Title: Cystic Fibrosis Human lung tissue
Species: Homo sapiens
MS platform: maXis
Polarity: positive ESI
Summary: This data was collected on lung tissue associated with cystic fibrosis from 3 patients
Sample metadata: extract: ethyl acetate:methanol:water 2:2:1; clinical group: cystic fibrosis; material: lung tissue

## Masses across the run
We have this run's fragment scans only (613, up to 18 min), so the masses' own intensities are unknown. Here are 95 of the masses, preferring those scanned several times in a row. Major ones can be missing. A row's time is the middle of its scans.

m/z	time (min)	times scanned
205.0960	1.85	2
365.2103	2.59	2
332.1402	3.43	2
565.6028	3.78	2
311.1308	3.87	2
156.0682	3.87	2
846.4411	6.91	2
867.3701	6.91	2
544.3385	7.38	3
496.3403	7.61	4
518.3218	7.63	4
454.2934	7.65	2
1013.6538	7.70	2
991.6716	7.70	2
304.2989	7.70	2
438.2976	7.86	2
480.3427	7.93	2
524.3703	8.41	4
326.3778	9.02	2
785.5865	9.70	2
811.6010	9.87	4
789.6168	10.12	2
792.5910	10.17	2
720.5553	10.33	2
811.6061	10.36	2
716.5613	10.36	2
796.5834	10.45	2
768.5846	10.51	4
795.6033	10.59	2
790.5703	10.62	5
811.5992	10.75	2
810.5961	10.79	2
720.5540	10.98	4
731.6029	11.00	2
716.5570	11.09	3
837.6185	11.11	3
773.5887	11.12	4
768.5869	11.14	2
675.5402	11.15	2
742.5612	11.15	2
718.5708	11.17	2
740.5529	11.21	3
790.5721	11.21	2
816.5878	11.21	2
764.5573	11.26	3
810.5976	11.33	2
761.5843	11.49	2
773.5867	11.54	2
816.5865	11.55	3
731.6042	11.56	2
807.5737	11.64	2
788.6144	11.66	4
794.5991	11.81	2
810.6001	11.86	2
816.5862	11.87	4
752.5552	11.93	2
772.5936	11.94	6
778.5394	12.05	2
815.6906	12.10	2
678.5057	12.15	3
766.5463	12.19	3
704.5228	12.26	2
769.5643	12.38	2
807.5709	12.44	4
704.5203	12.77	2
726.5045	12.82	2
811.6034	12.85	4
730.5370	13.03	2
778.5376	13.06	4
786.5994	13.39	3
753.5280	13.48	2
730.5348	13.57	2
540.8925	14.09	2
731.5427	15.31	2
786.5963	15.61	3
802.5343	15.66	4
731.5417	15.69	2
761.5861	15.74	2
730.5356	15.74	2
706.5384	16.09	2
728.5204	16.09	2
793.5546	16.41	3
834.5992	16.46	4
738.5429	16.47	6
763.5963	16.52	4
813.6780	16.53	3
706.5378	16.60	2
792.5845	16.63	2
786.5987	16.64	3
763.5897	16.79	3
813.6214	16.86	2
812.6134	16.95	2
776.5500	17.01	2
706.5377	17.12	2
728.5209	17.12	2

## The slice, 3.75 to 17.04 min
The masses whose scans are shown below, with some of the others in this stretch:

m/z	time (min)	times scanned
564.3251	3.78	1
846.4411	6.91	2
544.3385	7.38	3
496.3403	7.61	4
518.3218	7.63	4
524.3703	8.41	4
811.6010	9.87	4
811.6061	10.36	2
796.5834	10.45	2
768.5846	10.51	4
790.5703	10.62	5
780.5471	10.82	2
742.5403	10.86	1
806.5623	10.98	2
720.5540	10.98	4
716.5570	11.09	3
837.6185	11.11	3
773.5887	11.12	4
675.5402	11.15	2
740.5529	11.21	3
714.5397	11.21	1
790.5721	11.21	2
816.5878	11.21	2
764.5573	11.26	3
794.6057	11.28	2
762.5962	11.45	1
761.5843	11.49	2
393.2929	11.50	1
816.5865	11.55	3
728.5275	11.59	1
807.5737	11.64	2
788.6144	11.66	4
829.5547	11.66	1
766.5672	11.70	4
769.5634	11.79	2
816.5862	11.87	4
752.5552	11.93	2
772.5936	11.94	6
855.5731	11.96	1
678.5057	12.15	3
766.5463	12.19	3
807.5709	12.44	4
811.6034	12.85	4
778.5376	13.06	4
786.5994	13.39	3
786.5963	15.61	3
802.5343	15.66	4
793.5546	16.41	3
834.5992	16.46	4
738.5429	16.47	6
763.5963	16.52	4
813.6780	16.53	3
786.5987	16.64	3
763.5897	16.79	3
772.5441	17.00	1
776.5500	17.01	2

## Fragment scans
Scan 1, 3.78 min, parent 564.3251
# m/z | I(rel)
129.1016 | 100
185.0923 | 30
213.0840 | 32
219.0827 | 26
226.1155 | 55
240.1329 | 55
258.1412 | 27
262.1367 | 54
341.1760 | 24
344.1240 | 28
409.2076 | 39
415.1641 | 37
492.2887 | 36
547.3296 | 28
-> Formula: undetermined. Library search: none.

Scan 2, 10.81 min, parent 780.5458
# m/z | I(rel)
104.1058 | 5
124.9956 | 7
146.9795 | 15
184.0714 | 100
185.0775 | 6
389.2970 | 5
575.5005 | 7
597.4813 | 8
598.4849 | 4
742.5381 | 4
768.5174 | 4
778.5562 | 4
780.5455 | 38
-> Ion formula probably C42H80NNaO8P+. Confidence 0.62. Likely class: Glycerophospholipids.
Annotated peaks:
m/z 780.5455 C42H80NNaO8P+ (precursor)
m/z 104.1058 C5H14NO+

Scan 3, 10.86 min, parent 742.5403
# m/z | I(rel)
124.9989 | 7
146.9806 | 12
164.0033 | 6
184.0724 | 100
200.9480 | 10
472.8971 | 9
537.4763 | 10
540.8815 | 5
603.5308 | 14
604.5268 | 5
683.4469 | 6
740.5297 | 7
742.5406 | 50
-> Ion formula probably C39H78NNaO8P+. Another ion of the same compound would help confirm this. Confidence 0.89.
Annotated peaks:
m/z 742.5406 C39H78NNaO8P+ (precursor)
m/z 603.5308 C37H72NaO4+

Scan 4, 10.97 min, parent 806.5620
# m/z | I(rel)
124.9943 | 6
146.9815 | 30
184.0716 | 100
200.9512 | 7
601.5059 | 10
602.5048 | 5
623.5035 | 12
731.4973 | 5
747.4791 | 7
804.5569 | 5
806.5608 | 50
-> C46H81NO8P+; most likely C46H80NO8P as [M+H]+. No structure assigned. Confidence 0.87. Likely class: Glycerophospholipids.
Annotated peaks:
m/z 731.4973 C43H72O7P+

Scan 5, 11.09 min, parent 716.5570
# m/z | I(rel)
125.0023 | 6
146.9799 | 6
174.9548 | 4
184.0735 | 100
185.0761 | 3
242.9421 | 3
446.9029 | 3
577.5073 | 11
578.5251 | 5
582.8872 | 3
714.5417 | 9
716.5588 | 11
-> C40H79NO7P+; most likely C40H78NO7P as [M+H]+. No structure assigned. Confidence 0.84. Likely class: Glycerophospholipids.
Annotated peaks:
m/z 716.5588 C40H79NO7P+ (precursor)
m/z 578.5251 C33H73NO4P+

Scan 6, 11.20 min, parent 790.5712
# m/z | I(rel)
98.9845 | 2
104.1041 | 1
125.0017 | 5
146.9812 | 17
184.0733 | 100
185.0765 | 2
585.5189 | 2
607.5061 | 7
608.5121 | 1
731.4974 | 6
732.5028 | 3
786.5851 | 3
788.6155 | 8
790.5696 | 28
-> Ion formula probably C44H82NNaO7P+. Confidence 0.74. Likely class: Glycerophospholipids.
Annotated peaks:
m/z 790.5696 C44H82NNaO7P+ (precursor)
m/z 731.4974 C41H73NaO7P+

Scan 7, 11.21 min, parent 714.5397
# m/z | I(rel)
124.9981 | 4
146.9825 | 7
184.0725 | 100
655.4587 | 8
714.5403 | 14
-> Ion formula probably C38H78NNaO7P+. Another ion of the same compound would help confirm this. Confidence 0.86.

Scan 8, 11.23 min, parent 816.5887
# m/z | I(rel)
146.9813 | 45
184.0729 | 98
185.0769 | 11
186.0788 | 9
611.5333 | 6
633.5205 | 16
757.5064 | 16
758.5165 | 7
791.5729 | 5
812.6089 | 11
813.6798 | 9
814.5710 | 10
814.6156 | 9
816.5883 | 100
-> Ion formula probably C46H84NNaO7P+. Confidence 0.77. Likely class: Glycerophospholipids.

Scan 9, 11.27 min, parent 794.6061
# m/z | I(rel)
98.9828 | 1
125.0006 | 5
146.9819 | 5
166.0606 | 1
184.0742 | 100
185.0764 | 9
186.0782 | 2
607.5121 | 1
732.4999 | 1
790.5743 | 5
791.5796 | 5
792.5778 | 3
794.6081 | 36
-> Ion formula probably C46H85NO7P+. Confidence 0.63.

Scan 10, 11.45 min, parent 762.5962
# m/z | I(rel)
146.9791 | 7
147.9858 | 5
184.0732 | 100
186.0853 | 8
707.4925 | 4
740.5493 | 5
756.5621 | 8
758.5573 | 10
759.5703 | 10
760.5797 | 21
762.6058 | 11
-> Probably PC 34:0, C42H84NO8P, as [M+H]+. Confidence 0.87.

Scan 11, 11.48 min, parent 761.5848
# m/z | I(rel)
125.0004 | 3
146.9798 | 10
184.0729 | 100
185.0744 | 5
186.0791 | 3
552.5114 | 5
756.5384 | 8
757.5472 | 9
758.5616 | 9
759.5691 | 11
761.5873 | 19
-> A weak lead: PC 34:1, C42H82NO8P, [M+H]+. What was isolated is the M+1 isotope of that ion. Confidence 0.53.

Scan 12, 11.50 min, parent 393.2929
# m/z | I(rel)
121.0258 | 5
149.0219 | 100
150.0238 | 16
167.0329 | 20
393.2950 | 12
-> C22H42NaO4+; most likely C22H42O4 as [M+Na]+. No structure assigned. Confidence 0.84.
Structure candidates for C22H42O4 [M+Na]+, most likely first:
Dioctyl adipate, CCCCCCCCOC(=O)CCCCC(=O)OCCCCCCCC 22%
other 78%
Annotated peaks:
m/z 393.2950 C22H42NaO4+ (precursor)
m/z 121.0258 C5H6NaO2+

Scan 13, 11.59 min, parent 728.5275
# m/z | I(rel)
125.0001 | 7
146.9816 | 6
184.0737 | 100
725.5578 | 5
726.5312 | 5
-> Ion formula probably C40H75NO8P+. This scan alone may not settle the call. Confidence 0.63.

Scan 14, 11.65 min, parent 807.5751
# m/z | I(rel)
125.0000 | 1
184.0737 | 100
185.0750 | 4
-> A weak lead: PC 38:6, C46H80NO8P, [M+H]+. What was isolated is the M+1 isotope of that ion. Confidence 0.61.

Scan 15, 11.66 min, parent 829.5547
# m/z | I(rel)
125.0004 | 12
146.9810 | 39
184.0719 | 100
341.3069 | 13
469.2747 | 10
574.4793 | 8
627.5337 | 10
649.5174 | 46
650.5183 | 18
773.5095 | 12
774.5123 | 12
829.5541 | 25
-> A weak lead: PC 40:9, C48H78NO8P, [M+H]+. What was isolated is the M+1 isotope of that ion. Confidence 0.57.

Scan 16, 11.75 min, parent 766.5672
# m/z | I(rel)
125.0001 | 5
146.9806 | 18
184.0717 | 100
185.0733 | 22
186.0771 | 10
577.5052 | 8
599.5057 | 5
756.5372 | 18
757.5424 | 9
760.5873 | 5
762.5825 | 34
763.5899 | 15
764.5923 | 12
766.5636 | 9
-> Ion formula probably C44H81NO7P+. This scan alone may not settle the call.

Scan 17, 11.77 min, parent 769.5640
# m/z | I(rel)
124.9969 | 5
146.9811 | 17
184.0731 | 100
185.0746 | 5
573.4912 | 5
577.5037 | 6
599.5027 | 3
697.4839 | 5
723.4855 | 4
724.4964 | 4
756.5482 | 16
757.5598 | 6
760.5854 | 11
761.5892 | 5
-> Ion formula probably C41H83KN2O6P+. Another ion of the same compound would help confirm this. Confidence 0.52.

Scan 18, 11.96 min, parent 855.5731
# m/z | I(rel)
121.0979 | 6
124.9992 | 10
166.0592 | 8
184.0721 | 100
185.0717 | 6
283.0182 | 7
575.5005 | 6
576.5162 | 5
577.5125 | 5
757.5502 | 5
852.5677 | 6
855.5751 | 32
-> Probably PC 42:10, C50H80NO8P, as [M+H]+. What was isolated is the M+1 isotope of that ion. Confidence 0.88.

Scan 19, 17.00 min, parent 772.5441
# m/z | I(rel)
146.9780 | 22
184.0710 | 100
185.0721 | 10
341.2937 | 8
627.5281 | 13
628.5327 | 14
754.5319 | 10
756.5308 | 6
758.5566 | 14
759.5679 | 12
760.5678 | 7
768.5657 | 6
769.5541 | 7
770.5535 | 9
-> Ion formula probably C42H79NO9P+.

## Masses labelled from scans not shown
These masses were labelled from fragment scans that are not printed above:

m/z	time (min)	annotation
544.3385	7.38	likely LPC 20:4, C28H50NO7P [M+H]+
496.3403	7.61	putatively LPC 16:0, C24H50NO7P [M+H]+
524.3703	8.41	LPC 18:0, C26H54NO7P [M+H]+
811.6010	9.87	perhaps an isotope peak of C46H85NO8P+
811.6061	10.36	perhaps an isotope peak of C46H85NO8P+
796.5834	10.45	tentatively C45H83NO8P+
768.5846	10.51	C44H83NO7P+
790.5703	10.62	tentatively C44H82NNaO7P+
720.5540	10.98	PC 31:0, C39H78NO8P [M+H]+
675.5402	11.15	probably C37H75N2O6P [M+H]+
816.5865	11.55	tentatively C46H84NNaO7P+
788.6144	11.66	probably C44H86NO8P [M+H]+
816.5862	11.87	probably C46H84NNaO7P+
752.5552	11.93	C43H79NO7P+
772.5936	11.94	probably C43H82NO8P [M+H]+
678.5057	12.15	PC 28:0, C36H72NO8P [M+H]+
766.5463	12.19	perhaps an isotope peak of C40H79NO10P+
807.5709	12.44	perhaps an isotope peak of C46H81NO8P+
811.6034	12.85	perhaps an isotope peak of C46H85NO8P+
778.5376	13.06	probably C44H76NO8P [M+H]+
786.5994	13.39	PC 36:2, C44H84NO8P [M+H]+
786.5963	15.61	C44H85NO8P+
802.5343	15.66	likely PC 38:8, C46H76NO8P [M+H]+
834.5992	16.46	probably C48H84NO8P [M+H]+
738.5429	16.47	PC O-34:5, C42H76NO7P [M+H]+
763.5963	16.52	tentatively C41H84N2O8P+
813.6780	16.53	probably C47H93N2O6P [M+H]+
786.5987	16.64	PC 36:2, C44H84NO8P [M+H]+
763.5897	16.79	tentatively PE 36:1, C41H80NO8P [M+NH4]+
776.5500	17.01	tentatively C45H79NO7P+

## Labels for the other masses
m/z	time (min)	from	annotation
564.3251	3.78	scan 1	not assigned
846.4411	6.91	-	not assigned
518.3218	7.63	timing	probably [M+Na]+ of the molecule that gives 496.3403 (putatively LPC 16:0)
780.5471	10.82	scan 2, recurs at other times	tentatively C42H80NNaO8P+ (perhaps background, or a peak's tail)
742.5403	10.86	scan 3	tentatively C39H78NNaO8P+
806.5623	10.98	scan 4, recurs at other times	probably C46H80NO8P [M+H]+ (perhaps background, or a peak's tail)
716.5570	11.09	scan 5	probably C40H78NO7P [M+H]+
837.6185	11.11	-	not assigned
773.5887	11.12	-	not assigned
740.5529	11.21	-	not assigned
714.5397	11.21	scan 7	tentatively C38H78NNaO7P+
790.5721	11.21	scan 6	tentatively C44H82NNaO7P+
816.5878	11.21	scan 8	tentatively C46H84NNaO7P+
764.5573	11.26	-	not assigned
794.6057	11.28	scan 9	tentatively C46H85NO7P+
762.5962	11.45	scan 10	likely PC 34:0, C42H84NO8P [M+H]+
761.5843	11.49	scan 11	perhaps an isotope peak of C42H83NO8P+
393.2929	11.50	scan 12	probably C22H42O4 [M+Na]+
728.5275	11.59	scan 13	tentatively C40H75NO8P+
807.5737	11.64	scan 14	perhaps an isotope peak of C46H81NO8P+
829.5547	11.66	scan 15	perhaps an isotope peak of C48H79NO8P+
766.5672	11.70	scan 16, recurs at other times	tentatively C44H81NO7P+ (perhaps background, or a peak's tail)
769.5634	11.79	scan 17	tentatively C41H83KN2O6P+
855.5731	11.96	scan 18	perhaps an isotope peak of C50H81NO8P+
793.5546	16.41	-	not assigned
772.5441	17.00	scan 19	tentatively C42H79NO9P+

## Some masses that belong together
- At 7.61 min, 2 masses probably come from one molecule, putatively LPC 16:0 (C24H50NO7P): 496.3403 [M+H]+ and 518.3218 [M+Na]+.